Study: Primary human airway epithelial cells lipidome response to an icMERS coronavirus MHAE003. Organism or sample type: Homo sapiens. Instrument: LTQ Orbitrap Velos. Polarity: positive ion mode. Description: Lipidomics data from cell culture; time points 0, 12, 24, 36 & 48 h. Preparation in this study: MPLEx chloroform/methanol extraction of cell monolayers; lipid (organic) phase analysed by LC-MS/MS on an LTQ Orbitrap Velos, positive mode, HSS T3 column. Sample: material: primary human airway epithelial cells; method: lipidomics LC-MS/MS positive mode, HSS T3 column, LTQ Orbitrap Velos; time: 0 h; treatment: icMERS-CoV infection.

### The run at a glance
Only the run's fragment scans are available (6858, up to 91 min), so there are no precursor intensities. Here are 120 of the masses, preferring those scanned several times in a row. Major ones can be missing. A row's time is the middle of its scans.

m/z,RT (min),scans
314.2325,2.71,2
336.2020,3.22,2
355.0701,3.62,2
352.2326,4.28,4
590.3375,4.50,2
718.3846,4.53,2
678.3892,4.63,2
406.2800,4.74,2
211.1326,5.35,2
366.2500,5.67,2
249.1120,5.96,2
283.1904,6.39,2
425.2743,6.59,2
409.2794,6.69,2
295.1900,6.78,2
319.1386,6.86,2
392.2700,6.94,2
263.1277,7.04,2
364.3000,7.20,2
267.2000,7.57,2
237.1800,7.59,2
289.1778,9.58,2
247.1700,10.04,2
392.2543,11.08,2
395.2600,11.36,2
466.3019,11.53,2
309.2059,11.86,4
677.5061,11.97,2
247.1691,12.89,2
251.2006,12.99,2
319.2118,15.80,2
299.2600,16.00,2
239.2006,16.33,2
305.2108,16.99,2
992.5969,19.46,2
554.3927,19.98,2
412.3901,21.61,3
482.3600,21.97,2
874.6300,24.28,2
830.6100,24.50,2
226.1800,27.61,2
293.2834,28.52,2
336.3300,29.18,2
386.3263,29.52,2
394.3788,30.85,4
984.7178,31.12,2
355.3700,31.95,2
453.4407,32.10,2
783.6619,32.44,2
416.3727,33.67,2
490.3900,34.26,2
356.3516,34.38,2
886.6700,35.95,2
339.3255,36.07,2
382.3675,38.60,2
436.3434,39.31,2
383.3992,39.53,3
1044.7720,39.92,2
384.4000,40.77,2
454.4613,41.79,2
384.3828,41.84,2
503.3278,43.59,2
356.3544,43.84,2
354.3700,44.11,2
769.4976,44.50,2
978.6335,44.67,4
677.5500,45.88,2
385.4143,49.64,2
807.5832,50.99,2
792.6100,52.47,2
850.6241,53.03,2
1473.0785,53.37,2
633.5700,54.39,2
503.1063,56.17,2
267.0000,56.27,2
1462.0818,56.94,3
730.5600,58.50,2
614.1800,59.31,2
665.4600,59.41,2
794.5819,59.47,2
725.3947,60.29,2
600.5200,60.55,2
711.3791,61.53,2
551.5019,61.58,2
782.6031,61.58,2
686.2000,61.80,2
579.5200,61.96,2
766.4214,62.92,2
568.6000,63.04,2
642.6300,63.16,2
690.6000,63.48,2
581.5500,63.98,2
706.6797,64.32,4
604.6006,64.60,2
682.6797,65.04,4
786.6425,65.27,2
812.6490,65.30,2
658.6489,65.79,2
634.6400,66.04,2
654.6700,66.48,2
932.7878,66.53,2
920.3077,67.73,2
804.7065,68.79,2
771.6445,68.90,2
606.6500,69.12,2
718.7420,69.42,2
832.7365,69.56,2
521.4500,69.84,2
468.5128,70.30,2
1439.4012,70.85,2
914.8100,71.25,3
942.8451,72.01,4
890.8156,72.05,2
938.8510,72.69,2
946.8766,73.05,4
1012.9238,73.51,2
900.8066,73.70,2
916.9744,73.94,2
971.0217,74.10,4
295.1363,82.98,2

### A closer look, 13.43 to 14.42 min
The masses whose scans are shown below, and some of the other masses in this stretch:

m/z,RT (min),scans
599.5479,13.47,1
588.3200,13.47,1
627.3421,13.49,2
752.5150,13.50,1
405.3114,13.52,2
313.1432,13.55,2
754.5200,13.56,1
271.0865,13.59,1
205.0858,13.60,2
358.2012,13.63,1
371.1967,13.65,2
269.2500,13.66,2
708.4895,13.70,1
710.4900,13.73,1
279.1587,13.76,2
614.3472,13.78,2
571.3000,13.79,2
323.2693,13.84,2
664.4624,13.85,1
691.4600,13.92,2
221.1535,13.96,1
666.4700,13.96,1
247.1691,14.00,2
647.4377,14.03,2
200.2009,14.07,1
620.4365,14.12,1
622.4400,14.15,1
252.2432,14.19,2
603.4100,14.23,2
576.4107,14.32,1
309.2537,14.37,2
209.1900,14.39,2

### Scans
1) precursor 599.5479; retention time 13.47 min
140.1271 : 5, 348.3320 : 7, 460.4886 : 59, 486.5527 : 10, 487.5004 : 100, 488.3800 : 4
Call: Reads as inorganic or metal-containing ion. A better scan would help confirm this. Confidence 0.78.

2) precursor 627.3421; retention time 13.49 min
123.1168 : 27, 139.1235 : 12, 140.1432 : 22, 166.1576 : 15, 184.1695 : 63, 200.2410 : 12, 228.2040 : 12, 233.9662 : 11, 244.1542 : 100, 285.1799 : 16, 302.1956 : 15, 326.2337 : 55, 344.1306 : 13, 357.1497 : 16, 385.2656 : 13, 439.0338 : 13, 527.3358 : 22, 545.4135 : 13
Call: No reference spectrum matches. Formula: undetermined. Low-mass fragments fit 140.1432 C9H18N+, 139.1235 C8H15N2+, 123.1168 C9H15+.

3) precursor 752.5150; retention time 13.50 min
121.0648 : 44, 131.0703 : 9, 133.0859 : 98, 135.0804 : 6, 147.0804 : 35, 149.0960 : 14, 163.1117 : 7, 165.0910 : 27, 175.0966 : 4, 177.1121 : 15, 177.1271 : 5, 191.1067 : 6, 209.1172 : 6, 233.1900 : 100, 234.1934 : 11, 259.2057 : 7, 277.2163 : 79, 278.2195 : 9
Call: Tentatively CCCCCCCCc1ccc(OCCOCCOCCOCCOCCOCCOCCOCCOCCOCCOCCOCCO)cc1 or a related isomer (C38H70O13, [M+NH4]+). Confidence 0.51.
Annotated peaks: m/z 277.2163 C18H29O2+; m/z 259.2057 C18H27O+; m/z 233.1900 C16H25O+; m/z 209.1172 C12H17O3+; m/z 191.1067 C12H15O2+; m/z 177.1271 C12H17O+; m/z 177.1121 C8H17O4+; m/z 175.0966 C8H15O4+; m/z 165.0910 C10H13O2+; m/z 163.1117 C11H15O+; m/z 149.0960 C10H13O+; m/z 147.0804 C10H11O+; m/z 135.0804 C9H11O+; m/z 133.0859 C6H13O3+; m/z 131.0703 C6H11O3+; m/z 121.0648 C8H9O+
Chance of each structure for C38H70O13 [M+NH4]+: CCCCCCCCc1ccc(OCCOCCOCCOCCOCCOCCOCCOCCOCCOCCOCCOCCO)cc1: 23%; CC(C)(C)CC(C)(C)c1ccc(OCCOCCOCCOCCOCCOCCOCCOCCOCCOCCOCCOCCO)cc1: 23%; not listed: 54%

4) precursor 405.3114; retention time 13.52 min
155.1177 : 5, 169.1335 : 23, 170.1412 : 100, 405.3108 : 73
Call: Best ion formula, uncertain: C24H41N2O3+. A better scan would help confirm this. Confidence 0.67.
Annotated peaks: m/z 405.3108 C24H41N2O3+ precursor; m/z 169.1335 C9H17N2O+; m/z 155.1177 C8H15N2O+

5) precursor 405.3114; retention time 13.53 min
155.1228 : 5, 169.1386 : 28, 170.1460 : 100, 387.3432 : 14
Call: Best ion formula, uncertain: C24H41N2O3+. A better scan would help confirm this. Much of the strong signal is not assigned to this ion.

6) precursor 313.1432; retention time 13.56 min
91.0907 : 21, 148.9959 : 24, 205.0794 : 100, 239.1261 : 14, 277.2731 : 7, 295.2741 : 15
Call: Composition C19H21O4+; not identified further. A better scan would help confirm this. Much of the strong signal is not assigned to this ion.

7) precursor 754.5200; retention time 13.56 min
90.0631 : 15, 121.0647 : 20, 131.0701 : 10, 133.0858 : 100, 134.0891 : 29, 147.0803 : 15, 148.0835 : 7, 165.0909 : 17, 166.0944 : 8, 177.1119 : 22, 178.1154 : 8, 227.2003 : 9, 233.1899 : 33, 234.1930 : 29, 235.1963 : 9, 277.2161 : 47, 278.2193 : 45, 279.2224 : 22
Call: Ion C38H74NO13+, likely [M+NH4]+ of C38H70O13; structure open. What was isolated is the M+2 isotope of that ion. Confidence 0.76.

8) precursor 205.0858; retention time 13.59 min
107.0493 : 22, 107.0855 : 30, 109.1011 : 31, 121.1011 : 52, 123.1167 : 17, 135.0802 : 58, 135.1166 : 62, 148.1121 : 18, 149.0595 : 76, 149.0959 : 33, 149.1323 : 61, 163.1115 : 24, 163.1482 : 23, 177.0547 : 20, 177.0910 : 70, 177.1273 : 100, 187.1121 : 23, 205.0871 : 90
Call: Best ion formula, uncertain: C12H13O3+.

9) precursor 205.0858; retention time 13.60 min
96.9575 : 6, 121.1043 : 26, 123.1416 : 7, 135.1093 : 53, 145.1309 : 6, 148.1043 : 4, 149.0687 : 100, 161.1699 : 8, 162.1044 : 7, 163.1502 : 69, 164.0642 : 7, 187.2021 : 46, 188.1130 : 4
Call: Composition C12H13O3+; not identified further. A better scan would help confirm this. Much of the strong signal is not assigned to this ion.

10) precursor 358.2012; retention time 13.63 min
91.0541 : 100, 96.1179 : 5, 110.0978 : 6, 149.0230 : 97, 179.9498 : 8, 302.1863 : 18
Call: Best ion formula, uncertain: C21H28NO4+. Confidence 0.89.
Annotated peaks: m/z 302.1863 C19H26O3+•; m/z 149.0230 C8H5O3+; m/z 91.0541 C7H7+

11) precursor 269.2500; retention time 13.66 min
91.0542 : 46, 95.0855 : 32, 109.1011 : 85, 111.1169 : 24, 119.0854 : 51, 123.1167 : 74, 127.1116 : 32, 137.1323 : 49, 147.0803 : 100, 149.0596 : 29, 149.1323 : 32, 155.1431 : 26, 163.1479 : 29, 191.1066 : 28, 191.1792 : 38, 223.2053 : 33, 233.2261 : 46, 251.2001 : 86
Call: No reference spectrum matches. Formula: undetermined.

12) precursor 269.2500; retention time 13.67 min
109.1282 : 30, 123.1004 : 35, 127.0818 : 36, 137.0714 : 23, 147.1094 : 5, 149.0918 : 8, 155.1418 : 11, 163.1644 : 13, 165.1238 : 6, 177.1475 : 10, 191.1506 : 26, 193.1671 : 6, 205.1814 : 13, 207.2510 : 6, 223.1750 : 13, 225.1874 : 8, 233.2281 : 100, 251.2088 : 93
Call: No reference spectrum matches. Formula: undetermined. Mass differences fit 2 H2O to 233.2281.

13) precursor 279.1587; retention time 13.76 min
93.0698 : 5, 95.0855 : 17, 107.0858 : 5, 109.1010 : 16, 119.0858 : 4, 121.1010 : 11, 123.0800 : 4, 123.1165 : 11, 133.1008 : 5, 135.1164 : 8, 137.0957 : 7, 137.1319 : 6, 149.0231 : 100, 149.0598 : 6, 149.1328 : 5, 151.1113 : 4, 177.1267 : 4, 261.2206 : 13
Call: Ion C16H23O4+, likely [M+H]+ of C16H22O4; structure open. Confidence 0.96.
Annotated peaks: m/z 177.1267 C12H17O+; m/z 151.1113 C10H15O+; m/z 149.1328 C11H17+; m/z 149.0598 C9H9O2+; m/z 149.0231 C8H5O3+; m/z 137.1319 C10H17+; m/z 137.0957 C9H13O+; m/z 135.1164 C10H15+; m/z 133.1008 C10H13+; m/z 123.1165 C9H15+; m/z 123.0800 C8H11O+; m/z 121.1010 C9H13+; m/z 119.0858 C9H11+; m/z 109.1010 C8H13+; m/z 107.0858 C8H11+; m/z 95.0855 C7H11+; m/z 93.0698 C7H9+
Chance of each structure for C16H22O4 [M+H]+: Dibutyl phthalate, CCCCOC(=O)c1ccccc1C(=O)OCCCC: 20%; Diisobutyl phthalate, CC(C)COC(=O)c1ccccc1C(=O)OCC(C)C: 11%; MEHP, CCCCC(CC)COC(=O)c1ccccc1C(=O)O: 6%; Octyl hydrogen phthalate, CCCCCCCCOC(=O)c1ccccc1C(=O)O: 4%; not listed: 59%

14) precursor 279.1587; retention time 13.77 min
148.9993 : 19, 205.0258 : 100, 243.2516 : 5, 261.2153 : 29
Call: Composition C16H23O4+; not identified further. A better scan would help confirm this. Much of the strong signal is not assigned to this ion.

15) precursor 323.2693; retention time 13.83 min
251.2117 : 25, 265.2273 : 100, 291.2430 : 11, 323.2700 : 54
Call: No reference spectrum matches. Ranked ion formulas (unconfirmed): C19H35N2O2+, score 0.76. If right, neutral C19H34N2O2, [M+H]+. Assuming C19H35N2O2+: fragment formulas: 291.2430 C18H31N2O+, 265.2273 C16H29N2O+, 251.2117 C15H27N2O+. Mass differences fit CH4O to 291.2430.

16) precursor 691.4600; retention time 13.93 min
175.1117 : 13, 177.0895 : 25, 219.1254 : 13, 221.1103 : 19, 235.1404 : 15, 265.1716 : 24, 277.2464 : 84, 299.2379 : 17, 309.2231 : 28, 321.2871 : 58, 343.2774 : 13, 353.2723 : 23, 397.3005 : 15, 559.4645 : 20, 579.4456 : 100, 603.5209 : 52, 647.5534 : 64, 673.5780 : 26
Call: Composition C36H67O12+; not identified further. A better scan would help confirm this. Much of the strong signal is not assigned to this ion.

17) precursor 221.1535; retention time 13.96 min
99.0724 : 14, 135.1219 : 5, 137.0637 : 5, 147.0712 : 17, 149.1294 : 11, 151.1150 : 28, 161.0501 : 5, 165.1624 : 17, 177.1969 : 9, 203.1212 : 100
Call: Composition C14H21O2+; not identified further. A better scan would help confirm this. Much of the strong signal is not assigned to this ion.

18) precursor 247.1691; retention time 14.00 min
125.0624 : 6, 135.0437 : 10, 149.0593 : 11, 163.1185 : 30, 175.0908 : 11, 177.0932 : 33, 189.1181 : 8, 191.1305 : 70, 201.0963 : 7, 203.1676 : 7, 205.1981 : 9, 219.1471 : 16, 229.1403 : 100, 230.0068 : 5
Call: Composition C16H23O2+; not identified further. A better scan would help confirm this. Much of the strong signal is not assigned to this ion.

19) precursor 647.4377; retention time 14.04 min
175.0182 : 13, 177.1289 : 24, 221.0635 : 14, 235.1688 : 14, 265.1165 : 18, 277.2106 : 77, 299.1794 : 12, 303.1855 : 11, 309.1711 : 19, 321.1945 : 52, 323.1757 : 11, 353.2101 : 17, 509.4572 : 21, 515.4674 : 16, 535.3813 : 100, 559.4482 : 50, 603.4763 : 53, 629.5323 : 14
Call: Composition C34H63O11+; not identified further. A better scan would help confirm this. Much of the strong signal is not assigned to this ion.

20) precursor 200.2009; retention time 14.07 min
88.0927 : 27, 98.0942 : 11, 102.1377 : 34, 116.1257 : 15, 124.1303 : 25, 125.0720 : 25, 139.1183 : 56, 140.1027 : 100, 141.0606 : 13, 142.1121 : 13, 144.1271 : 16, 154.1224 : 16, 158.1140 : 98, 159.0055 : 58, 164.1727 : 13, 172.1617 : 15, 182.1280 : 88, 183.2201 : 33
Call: Best ion formula, uncertain: C12H26NO+. Much of the strong signal is not assigned to this ion.

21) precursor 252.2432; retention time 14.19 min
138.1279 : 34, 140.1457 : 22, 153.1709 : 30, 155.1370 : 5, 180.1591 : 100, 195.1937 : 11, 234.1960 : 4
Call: Composition C15H30N3+; not identified further. A better scan would help confirm this. Much of the strong signal is not assigned to this ion.

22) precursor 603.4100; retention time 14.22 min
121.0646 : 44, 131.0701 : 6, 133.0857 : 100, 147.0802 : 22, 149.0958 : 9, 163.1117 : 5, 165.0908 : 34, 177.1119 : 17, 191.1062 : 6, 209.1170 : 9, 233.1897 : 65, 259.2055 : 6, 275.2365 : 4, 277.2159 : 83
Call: Tentatively Igepal CA, CC(C)(C)CC(C)(C)c1ccc(OCCOCCOCCOCCOCCOCCOCCOCCOCCO)cc1 (C32H58O10, [M+H]+). Confidence 0.51. Likely class: Benzene and substituted derivatives.
Annotated peaks: m/z 277.2159 C18H29O2+; m/z 275.2365 C19H31O+; m/z 259.2055 C18H27O+; m/z 233.1897 C16H25O+; m/z 209.1170 C12H17O3+; m/z 191.1062 C12H15O2+; m/z 177.1119 C8H17O4+; m/z 165.0908 C10H13O2+; m/z 163.1117 C11H15O+; m/z 149.0958 C10H13O+; m/z 147.0802 C10H11O+; m/z 133.0857 C6H13O3+; m/z 131.0701 C6H11O3+; m/z 121.0646 C8H9O+
Chance of each structure for C32H58O10 [M+H]+: Igepal CA, CC(C)(C)CC(C)(C)c1ccc(OCCOCCOCCOCCOCCOCCOCCOCCOCCO)cc1: 51%; not listed: 49%

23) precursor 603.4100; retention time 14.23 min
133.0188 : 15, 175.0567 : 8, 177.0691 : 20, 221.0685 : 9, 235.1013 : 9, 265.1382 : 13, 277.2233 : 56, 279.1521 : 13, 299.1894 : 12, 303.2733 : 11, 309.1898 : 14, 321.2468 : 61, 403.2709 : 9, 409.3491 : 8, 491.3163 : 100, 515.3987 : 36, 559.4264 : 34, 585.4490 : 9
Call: Best ion formula, uncertain: C32H59O10+. A better scan would help confirm this. Much of the strong signal is not assigned to this ion.

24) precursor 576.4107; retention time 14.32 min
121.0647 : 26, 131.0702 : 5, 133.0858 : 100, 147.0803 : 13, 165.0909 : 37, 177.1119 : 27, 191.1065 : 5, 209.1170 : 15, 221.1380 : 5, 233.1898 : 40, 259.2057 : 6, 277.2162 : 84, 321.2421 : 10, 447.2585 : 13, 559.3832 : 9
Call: Tentatively Anapoe-X-114, CC(C)(C)CC(C)(C)c1ccc(OCCOCCOCCOCCOCCOCCOCCOCCO)cc1 (C30H54O9, [M+NH4]+). Confidence 0.61. Likely class: Benzene and substituted derivatives.
Annotated peaks: m/z 559.3832 C30H55O9+ (NH3 lost); m/z 447.2585 C22H39O9+; m/z 277.2162 C18H29O2+; m/z 259.2057 C18H27O+; m/z 233.1898 C16H25O+; m/z 221.1380 C10H21O5+; m/z 209.1170 C12H17O3+; m/z 191.1065 C12H15O2+; m/z 177.1119 C8H17O4+; m/z 165.0909 C10H13O2+; m/z 147.0803 C10H11O+; m/z 133.0858 C6H13O3+; m/z 131.0702 C6H11O3+; m/z 121.0647 C8H9O+
Chance of each structure for C30H54O9 [M+NH4]+: Anapoe-X-114, CC(C)(C)CC(C)(C)c1ccc(OCCOCCOCCOCCOCCOCCOCCOCCO)cc1: 61%; not listed: 39%

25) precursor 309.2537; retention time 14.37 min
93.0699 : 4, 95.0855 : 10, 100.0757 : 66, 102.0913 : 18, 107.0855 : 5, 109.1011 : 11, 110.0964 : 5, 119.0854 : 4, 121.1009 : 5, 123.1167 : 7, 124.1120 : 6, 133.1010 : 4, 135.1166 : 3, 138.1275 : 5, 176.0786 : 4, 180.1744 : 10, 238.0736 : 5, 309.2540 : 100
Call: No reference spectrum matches. Ranked ion formulas (unconfirmed): C18H33N2O2+, score 0.25. Low-mass fragments fit 138.1275 C9H16N+, 135.1166 C10H15+, 133.1010 C10H13+, 124.1120 C8H14N+, 123.1167 C9H15+, 121.1009 C9H13+, 119.0854 C9H11+, 110.0964 C7H12N+, 109.1011 C8H13+, 107.0855 C8H11+, 95.0855 C7H11+, 93.0699 C7H9+.

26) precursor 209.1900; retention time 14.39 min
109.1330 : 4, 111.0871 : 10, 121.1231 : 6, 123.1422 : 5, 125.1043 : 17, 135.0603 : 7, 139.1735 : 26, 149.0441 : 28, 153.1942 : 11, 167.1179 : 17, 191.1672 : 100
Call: Composition C14H25O+; not identified further. A better scan would help confirm this. Much of the strong signal is not assigned to this ion.

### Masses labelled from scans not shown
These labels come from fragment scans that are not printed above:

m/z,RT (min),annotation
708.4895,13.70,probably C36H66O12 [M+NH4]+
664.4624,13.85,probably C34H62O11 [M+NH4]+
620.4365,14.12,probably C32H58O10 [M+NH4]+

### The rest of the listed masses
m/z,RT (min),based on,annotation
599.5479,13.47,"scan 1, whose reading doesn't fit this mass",no label
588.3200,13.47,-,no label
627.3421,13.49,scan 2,no label
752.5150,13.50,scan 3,"tentatively CCCCCCCCc1ccc(OCCOCCOCCOCCOCCOCCOCCOCCOCCOCCOCCOCCO)cc1 or an isomer, C38H70O13 [M+NH4]+, usually a lab contaminant"
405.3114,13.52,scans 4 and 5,tentatively C24H41N2O3+
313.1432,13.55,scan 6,probably C19H21O4+ (the spectrum may be mixed)
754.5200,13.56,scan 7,perhaps an isotope peak of C38H74NO13+
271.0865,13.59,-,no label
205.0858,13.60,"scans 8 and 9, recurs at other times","tentatively C12H13O3+ (perhaps background, or a peak's tail)"
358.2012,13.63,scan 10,tentatively C21H28NO4+
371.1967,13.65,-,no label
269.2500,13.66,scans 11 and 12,no label
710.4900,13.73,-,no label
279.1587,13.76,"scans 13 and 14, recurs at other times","probably C16H22O4 [M+H]+ (perhaps background, or a peak's tail)"
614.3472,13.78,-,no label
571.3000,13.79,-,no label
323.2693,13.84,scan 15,no label
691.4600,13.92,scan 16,"probably C36H67O12+ (the spectrum may be mixed), in a PEG-type series, so probably a contaminant"
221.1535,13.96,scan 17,probably C14H21O2+ (the spectrum may be mixed)
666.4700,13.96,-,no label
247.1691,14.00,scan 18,probably C16H23O2+ (the spectrum may be mixed)
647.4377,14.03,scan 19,"probably C34H63O11+ (the spectrum may be mixed), in a PEG-type series, so probably a contaminant"
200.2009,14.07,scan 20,tentatively C12H26NO+ (the spectrum may be mixed)
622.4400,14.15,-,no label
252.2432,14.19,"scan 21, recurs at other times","probably C15H30N3+ (the spectrum may be mixed) (perhaps background, or a peak's tail)"
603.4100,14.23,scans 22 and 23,"tentatively Igepal CA, C32H58O10 [M+H]+, usually a lab contaminant"
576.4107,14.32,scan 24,"tentatively Anapoe-X-114, C30H54O9 [M+NH4]+, usually a lab contaminant"
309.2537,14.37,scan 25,no label
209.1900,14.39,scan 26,probably C14H25O+ (the spectrum may be mixed)